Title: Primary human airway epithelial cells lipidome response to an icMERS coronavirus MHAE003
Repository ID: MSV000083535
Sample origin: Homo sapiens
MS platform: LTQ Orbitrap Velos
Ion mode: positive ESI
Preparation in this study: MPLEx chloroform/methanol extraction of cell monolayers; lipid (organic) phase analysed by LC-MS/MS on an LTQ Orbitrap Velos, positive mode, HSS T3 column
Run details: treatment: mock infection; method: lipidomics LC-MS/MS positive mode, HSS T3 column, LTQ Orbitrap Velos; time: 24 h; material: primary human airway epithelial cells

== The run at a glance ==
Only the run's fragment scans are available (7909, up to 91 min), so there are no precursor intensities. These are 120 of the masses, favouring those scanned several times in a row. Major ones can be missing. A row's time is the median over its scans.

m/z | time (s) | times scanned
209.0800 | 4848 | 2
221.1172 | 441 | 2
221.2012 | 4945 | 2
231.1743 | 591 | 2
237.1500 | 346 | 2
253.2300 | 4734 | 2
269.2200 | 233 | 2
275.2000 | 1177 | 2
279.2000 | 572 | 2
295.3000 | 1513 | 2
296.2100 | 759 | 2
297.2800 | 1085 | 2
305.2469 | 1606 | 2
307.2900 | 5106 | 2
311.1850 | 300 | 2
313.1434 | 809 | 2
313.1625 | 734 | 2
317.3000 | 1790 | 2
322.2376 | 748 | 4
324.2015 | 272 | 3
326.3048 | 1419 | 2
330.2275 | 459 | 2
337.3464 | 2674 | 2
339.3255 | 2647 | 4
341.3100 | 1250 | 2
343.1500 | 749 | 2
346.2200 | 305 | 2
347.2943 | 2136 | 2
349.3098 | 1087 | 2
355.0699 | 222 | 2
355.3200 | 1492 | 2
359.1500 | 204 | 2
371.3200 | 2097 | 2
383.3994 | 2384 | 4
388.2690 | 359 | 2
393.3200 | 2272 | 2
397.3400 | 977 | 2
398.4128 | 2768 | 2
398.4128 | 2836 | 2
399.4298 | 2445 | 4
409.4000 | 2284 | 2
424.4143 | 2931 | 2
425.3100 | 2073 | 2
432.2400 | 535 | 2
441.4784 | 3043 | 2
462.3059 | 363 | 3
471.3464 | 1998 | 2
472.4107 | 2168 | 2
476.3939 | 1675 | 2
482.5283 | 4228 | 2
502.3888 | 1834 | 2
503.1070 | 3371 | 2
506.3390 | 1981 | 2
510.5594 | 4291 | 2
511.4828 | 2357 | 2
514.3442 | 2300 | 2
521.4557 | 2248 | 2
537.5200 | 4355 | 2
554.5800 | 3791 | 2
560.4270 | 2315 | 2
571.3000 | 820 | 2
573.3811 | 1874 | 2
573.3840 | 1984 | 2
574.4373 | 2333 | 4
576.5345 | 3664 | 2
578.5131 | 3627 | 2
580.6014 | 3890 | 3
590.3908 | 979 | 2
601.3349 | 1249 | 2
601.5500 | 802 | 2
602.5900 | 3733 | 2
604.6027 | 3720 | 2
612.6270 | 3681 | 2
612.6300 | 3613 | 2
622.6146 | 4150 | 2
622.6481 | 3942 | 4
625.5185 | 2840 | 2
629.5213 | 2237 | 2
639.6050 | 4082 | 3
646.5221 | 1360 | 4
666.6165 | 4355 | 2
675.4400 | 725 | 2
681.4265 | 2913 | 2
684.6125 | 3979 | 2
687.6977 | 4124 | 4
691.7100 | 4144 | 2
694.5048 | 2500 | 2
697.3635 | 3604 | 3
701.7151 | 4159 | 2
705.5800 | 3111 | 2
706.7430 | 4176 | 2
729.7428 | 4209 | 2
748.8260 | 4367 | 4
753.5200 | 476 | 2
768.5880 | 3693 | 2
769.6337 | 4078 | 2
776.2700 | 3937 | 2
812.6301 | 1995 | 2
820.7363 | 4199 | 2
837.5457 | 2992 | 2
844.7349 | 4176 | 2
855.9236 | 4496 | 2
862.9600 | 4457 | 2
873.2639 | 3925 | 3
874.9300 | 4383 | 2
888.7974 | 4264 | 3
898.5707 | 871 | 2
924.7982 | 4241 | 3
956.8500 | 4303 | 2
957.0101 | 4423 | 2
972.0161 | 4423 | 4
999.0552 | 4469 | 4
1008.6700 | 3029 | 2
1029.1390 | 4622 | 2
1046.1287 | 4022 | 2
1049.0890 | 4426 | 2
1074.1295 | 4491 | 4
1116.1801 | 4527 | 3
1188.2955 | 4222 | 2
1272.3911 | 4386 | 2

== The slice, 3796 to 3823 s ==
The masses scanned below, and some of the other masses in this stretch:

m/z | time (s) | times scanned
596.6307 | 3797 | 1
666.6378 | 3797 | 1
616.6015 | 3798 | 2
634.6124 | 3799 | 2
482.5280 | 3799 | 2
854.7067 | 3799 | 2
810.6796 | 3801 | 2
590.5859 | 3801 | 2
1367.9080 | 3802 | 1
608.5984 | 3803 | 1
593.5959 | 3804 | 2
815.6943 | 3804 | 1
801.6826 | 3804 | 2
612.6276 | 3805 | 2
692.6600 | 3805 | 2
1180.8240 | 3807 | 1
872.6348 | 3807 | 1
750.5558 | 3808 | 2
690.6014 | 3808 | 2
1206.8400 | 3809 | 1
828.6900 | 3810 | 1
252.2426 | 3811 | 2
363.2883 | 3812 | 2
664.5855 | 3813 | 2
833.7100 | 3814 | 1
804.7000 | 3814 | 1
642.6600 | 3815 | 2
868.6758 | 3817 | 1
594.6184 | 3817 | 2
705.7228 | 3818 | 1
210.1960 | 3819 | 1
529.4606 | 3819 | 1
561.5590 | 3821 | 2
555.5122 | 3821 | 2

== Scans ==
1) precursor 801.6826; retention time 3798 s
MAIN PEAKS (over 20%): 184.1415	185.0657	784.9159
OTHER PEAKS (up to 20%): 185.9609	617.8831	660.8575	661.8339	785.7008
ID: Tentative composition C46H94N2O6P+. This scan alone may not settle the call. Some main peaks are unassigned, so the spectrum may be mixed.

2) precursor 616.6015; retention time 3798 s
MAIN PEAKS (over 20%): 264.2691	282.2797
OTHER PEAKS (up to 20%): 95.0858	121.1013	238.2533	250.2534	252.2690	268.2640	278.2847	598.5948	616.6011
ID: Ion formula C41H78NO2+; adduct and structure open. Class: Sphingolipids.
Peaks: 250.2534: C17H32N+ | 252.2690: C17H34N+ | 264.2691: C18H34N+ | 282.2797: C18H36NO+ | 616.6011: C41H78NO2+ (precursor)

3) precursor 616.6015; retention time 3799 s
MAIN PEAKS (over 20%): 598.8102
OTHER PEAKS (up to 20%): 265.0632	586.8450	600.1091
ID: Ion formula C41H78NO2+; adduct and structure open. This scan alone may not settle the call. Some main peaks are unassigned, so the spectrum may be mixed.

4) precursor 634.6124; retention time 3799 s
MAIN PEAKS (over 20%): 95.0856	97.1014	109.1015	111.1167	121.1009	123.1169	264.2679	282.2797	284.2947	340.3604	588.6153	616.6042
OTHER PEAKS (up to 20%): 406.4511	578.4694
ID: Fragments are those of a ceramide. Mass fits Cer 18:1;O2/23:1, C41H79NO3, as [M+H]+. Double-bond positions are not determined.
Peaks: 95.0856: C7H11+ | 97.1014: C7H13+ | 109.1015: C8H13+ | 111.1167: C8H15+ | 121.1009: C9H13+ | 123.1169: C9H15+ | 264.2679: C18H34N+ | 282.2797: C18H36NO+ | 284.2947: C18H38NO+ | 616.6042: C41H78NO2+ (loss of H2O)

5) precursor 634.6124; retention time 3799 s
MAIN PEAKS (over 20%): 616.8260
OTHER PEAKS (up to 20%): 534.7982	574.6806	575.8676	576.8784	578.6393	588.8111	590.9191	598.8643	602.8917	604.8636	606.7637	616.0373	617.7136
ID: Reads as inorganic or metal-containing ion.

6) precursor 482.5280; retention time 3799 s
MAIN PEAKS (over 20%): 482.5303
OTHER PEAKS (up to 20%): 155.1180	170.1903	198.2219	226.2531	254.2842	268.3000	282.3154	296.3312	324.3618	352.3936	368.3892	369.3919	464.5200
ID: Ion C32H68NO+, likely [M+H]+ of C32H67NO; structure open. Class: Organonitrogen compounds.
Peaks: 170.1903: C11H24N+ | 198.2219: C13H28N+ | 226.2531: C15H32N+ | 254.2842: C17H36N+ | 268.3000: C18H38N+ | 282.3154: C19H40N+ | 296.3312: C20H42N+ | 324.3618: C22H46N+ | 352.3936: C24H50N+ | 368.3892: C24H50NO+ | 464.5200: C32H66N+ (loss of H2O) | 482.5303: C32H68NO+ (precursor)
Ranked candidates for C32H67NO [M+H]+: CCCCCCCCCCCCCCCCCC[NH+]([O-])CCCCCCCCCCCCCC (in silico) (0.07) | N,N-dihexadecylhydroxylamine, CCCCCCCCCCCCCCCCN(O)CCCCCCCCCCCCCCCC (0.06) | other (0.87)

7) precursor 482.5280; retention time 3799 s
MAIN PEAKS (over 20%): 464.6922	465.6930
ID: Ion formula C32H68NO+; adduct and structure open. This scan alone may not settle the call.

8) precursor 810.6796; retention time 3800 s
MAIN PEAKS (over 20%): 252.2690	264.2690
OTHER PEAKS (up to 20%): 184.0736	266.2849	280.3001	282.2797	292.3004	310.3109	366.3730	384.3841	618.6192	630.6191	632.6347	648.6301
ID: HexCer 18:1;O2/24:1, C48H91NO8, [M+H]+; hexosylceramide by its class-specific fragments.
Peaks: 252.2690: C17H34N+ | 264.2690: C18H34N+ | 282.2797: C18H36NO+ | 292.3004: C20H38N+ | 630.6191: C42H80NO2+ | 632.6347: C42H82NO2+

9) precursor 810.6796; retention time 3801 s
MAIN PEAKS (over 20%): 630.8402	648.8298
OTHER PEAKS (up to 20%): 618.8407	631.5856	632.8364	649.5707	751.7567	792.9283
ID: Ion formula C48H92NO8+; adduct and structure open. This scan alone may not settle the call. Some main peaks are unassigned, so the spectrum may be mixed.

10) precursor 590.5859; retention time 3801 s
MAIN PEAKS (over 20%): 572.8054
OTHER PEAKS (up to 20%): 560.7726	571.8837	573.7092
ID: Ion formula C39H76NO2+; adduct and structure open. This scan alone may not settle the call. Some main peaks are unassigned, so the spectrum may be mixed.

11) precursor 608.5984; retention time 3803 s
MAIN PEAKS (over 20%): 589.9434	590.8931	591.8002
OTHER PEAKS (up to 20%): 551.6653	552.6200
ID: Ion formula C39H78NO3+; adduct and structure open. This scan alone may not settle the call.

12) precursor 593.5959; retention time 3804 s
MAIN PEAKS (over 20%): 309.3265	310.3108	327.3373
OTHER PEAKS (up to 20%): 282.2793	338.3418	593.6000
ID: Likely CCCCCCCCCCCCCCCCCC(=O)NCCNC(=O)CCCCCCCCCCCCCCCCC or a close isomer (C38H76N2O2, [M+H]+).
Peaks: 309.3265: C20H41N2+ | 310.3108: C20H40NO+ | 327.3373: C20H43N2O+ | 593.6000: C38H77N2O2+ (precursor)

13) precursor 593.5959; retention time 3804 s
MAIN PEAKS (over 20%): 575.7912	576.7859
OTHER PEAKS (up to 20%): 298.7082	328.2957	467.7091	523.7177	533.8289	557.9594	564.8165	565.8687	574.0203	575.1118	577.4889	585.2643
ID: Ion formula C38H77N2O2+; adduct and structure open. This scan alone may not settle the call. Some main peaks are unassigned, so the spectrum may be mixed.

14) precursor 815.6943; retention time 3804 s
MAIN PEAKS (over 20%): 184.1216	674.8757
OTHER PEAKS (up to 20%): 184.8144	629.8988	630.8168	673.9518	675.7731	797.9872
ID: Tentative composition C47H96N2O6P+. This scan alone may not settle the call. Some main peaks are unassigned, so the spectrum may be mixed.

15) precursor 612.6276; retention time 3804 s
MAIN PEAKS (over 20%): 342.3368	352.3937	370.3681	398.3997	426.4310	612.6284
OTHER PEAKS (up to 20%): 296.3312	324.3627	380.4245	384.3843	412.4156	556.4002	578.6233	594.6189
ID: Tentative composition C39H82NO3+.
Peaks: 296.3312: C20H42N+ | 324.3627: C22H46N+ | 342.3368: C21H44NO2+ | 352.3937: C24H50N+ | 370.3681: C23H48NO2+ | 380.4245: C26H54N+ | 384.3843: C24H50NO2+ | 398.3997: C25H52NO2+ | 412.4156: C26H54NO2+ | 426.4310: C27H56NO2+ | 594.6189: C39H80NO2+ (loss of H2O) | 612.6284: C39H82NO3+ (precursor)

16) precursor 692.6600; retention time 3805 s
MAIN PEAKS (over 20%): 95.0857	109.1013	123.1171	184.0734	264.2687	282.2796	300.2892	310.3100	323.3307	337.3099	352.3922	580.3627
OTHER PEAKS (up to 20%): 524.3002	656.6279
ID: Reads as inorganic or metal-containing ion. This scan alone may not settle the call.

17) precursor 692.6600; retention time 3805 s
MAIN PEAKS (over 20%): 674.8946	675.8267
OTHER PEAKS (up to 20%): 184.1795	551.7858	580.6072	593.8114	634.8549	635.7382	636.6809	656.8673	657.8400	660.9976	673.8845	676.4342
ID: Reads as inorganic or metal-containing ion.

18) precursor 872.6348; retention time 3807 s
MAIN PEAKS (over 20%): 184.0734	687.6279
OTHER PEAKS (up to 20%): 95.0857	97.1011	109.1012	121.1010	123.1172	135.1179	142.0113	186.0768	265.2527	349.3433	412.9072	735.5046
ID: [M+H]+ of PS 42:2, C48H90NO10P (rule-based lipid annotation). Sum composition; the individual chains are not resolved.
Peaks: 95.0857: C7H11+ | 97.1011: C7H13+ | 109.1012: C8H13+ | 121.1010: C9H13+ | 123.1172: C9H15+ | 135.1179: C10H15+ | 265.2527: C18H33O+ | 687.6279: C45H83O4+

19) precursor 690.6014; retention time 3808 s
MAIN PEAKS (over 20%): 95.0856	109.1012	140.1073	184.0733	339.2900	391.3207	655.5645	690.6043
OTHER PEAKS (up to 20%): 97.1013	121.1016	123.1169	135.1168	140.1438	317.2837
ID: Ion formula C43H80NO5+; adduct and structure open.
Peaks: 95.0856: C7H11+ | 97.1013: C7H13+ | 109.1012: C8H13+ | 121.1016: C9H13+ | 123.1169: C9H15+ | 135.1168: C10H15+ | 317.2837: C22H37O+ | 339.2900: C21H39O3+ | 391.3207: C25H43O3+ | 655.5645: C43H75O4+ (loss of H2O + NH3) | 690.6043: C43H80NO5+ (precursor)

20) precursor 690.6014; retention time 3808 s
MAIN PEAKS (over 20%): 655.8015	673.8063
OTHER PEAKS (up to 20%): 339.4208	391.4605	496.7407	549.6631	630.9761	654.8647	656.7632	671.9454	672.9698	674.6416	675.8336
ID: Ion formula C43H80NO5+; adduct and structure open. This scan alone may not settle the call. Some main peaks are unassigned, so the spectrum may be mixed.

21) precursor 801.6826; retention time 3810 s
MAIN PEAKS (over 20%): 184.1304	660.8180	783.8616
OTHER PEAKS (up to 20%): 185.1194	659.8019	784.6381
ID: Tentative composition C46H94N2O6P+. Some main peaks are unassigned, so the spectrum may be mixed.

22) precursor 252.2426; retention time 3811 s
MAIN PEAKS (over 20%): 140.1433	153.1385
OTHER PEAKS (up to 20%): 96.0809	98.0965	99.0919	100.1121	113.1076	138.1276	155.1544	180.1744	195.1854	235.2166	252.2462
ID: Ion C15H30N3+, likely [M+H]+ of C15H29N3; structure open.
Peaks: 96.0809: C6H10N+ | 98.0965: C6H12N+ | 138.1276: C9H16N+ | 140.1433: C9H18N+ | 153.1385: C9H17N2+ (loss of C6H13N) | 180.1744: C12H22N+ (loss of C3H8N2) | 195.1854: C12H23N2+ (loss of C3H7N) | 252.2462: C15H30N3+ (precursor)

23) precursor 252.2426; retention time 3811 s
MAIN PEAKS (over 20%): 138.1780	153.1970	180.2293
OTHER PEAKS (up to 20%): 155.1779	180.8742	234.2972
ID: Ion formula C15H30N3+; adduct and structure open. This scan alone may not settle the call. Some main peaks are unassigned, so the spectrum may be mixed.

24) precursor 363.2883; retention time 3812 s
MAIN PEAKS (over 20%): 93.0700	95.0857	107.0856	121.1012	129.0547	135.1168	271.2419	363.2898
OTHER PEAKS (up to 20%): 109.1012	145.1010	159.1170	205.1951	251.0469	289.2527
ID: Lipid MG 20:3 (C23H40O4, [M+H-H2O]+); chains and positions are not fixed.
Peaks: 93.0700: C7H9+ | 95.0857: C7H11+ | 107.0856: C8H11+ | 109.1012: C8H13+ | 121.1012: C9H13+ | 129.0547: C6H9O3+ | 135.1168: C10H15+ | 145.1010: C11H13+ | 159.1170: C12H15+ | 205.1951: C15H25+ | 271.2419: C20H31+ (loss of C3H8O3) | 289.2527: C20H33O+ (loss of C3H6O2) | 363.2898: C23H39O3+ (precursor)

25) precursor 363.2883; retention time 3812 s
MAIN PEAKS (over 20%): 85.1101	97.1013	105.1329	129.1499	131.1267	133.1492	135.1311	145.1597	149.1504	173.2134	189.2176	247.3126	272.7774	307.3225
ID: Ion formula C23H39O3+; adduct and structure open. This scan alone may not settle the call. Some main peaks are unassigned, so the spectrum may be mixed.

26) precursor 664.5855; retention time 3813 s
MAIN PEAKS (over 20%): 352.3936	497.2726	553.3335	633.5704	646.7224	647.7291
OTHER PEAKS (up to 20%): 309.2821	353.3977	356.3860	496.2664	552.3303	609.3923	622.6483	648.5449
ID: Tentative composition C41H78NO5+. This scan alone may not settle the call.

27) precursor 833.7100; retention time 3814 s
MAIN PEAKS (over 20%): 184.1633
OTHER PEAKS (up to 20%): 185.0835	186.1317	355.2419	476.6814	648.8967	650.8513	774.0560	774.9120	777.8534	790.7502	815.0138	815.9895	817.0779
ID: Tentative composition C47H98N2O7P+. This scan alone may not settle the call. Some main peaks are unassigned, so the spectrum may be mixed.

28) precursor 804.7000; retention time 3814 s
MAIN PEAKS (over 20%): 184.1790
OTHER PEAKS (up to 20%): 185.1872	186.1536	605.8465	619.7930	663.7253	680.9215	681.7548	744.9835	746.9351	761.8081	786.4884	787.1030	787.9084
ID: Tentative composition C46H96N2O6P+. What was isolated is the M+1 isotope of that ion.

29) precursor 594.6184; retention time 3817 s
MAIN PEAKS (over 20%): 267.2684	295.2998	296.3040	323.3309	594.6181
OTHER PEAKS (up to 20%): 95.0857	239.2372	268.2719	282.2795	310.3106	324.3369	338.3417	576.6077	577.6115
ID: Level 4: C39H79NO2 | [M+H]+.
Peaks: 95.0857: C7H11+ | 239.2372: C16H31O+ | 267.2684: C18H35O+ | 282.2795: C18H36NO+ | 295.2998: C20H39O+ | 310.3106: C20H40NO+ | 323.3309: C22H43O+ | 338.3417: C22H44NO+ | 576.6077: C39H78NO+ (loss of H2O) | 594.6181: C39H80NO2+ (precursor)

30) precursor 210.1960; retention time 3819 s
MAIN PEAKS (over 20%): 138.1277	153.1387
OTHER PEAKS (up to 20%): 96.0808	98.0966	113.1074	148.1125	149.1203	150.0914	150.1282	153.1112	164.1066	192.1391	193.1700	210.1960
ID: Ion C12H24N3+, likely [M+H]+ of C12H23N3; structure open.
Peaks: 98.0966: C6H12N+ | 113.1074: C6H13N2+ (loss of C6H11N) | 138.1277: C9H16N+ (loss of C3H8N2) | 153.1387: C9H17N2+ (loss of C3H7N) | 193.1700: C12H21N2+ (loss of NH3) | 210.1960: C12H24N3+ (precursor)

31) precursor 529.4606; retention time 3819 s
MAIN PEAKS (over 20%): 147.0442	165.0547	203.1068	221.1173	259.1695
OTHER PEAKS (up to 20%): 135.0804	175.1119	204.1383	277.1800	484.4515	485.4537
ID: [M+H]+ of C35H60O3; a weak lead is CCCCCCCCCCCCCCCCCCOC(=O)C=Cc1cc(C(C)(C)C)c(O)c(C(C)(C)C)c1 or something close to it. Class: Fatty Acyls.
Peaks: 147.0442: C9H7O2+ | 165.0547: C9H9O3+ | 175.1119: C12H15O+ | 203.1068: C13H15O2+ | 221.1173: C13H17O3+ | 259.1695: C17H23O2+

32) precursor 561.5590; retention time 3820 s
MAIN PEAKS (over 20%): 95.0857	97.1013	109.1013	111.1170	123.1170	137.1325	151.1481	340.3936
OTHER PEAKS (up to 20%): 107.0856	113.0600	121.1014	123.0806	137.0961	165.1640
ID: Ion C38H73O2+, likely [M+H]+ of C38H72O2; structure open.
Peaks: 95.0857: C7H11+ | 97.1013: C7H13+ | 107.0856: C8H11+ | 109.1013: C8H13+ | 111.1170: C8H15+ | 113.0600: C6H9O2+ | 121.1014: C9H13+ | 123.0806: C8H11O+ | 123.1170: C9H15+ | 137.0961: C9H13O+ | 137.1325: C10H17+ | 151.1481: C11H19+ | 165.1640: C12H21+

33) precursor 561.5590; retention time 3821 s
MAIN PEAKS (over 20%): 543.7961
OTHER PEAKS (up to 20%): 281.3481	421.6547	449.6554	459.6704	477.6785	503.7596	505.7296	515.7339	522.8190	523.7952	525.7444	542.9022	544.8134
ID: Tentative composition C38H73O2+. This scan alone may not settle the call. Some main peaks are unassigned, so the spectrum may be mixed.

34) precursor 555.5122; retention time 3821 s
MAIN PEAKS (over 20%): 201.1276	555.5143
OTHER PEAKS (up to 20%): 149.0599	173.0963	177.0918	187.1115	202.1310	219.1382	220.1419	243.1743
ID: Ranked ion formulas (unconfirmed): C38H67O2+ 0.80. Under C38H67O2+: assigned ions: 219.1382 C14H19O2+, 201.1276 C14H17O+, 173.0963 C12H13O+.

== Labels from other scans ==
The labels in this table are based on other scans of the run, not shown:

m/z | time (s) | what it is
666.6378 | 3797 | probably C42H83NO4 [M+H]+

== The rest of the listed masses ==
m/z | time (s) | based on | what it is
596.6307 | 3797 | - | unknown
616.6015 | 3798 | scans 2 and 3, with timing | probably [M+H-H2O]+ of the molecule that gives 634.6124 (Cer 18:1;O2/23:1)
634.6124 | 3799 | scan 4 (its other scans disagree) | Cer 18:1;O2/23:1, C41H79NO3 [M+H]+
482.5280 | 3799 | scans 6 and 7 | probably C32H67NO [M+H]+
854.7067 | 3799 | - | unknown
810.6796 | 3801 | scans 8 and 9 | HexCer 18:1;O2/24:1, C48H91NO8 [M+H]+
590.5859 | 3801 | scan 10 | probably C39H76NO2+ (the spectrum may be mixed)
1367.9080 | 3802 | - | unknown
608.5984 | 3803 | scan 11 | probably C39H78NO3+
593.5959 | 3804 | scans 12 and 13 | likely CCCCCCCCCCCCCCCCCC(=O)NCCNC(=O)CCCCCCCCCCCCCCCCC or an isomer, C38H76N2O2 [M+H]+, usually a lab contaminant
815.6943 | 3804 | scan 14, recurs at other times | tentatively C47H96N2O6P+ (the spectrum may be mixed) (perhaps background, or a peak's tail)
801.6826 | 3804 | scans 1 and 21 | tentatively C46H94N2O6P+ (the spectrum may be mixed)
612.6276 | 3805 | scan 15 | tentatively C39H82NO3+
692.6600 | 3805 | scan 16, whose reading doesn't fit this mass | unknown
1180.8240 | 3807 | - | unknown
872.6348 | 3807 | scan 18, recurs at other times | PS 42:2, C48H90NO10P [M+H]+ (perhaps background, or a peak's tail)
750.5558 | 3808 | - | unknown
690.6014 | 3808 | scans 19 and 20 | C43H80NO5+
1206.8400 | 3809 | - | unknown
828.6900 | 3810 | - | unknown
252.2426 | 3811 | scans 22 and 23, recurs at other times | probably C15H29N3 [M+H]+ (perhaps background, or a peak's tail)
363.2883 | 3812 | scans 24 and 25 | MG 20:3, C23H40O4 [M+H-H2O]+
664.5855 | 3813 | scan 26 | tentatively C41H78NO5+
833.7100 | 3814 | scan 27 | tentatively C47H98N2O7P+ (the spectrum may be mixed)
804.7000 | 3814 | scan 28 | perhaps an isotope peak of C46H96N2O6P+
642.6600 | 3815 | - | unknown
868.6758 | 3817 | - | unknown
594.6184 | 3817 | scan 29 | probably C39H79NO2 [M+H]+
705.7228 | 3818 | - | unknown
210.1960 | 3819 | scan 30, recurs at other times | probably C12H23N3 [M+H]+ (perhaps background, or a peak's tail)
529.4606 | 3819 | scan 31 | tentatively CCCCCCCCCCCCCCCCCCOC(=O)C=Cc1cc(C(C)(C)C)c(O)c(C(C)(C)C)c1 or an isomer, C35H60O3 [M+H]+, usually a lab contaminant
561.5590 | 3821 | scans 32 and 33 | probably C38H72O2 [M+H]+
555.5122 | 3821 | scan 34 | unknown

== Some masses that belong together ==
- At 3799 s, 2 masses probably come from one molecule, Cer 18:1;O2/23:1 (C41H79NO3): 634.6124 [M+H]+ and 616.6015 [M+H-H2O]+.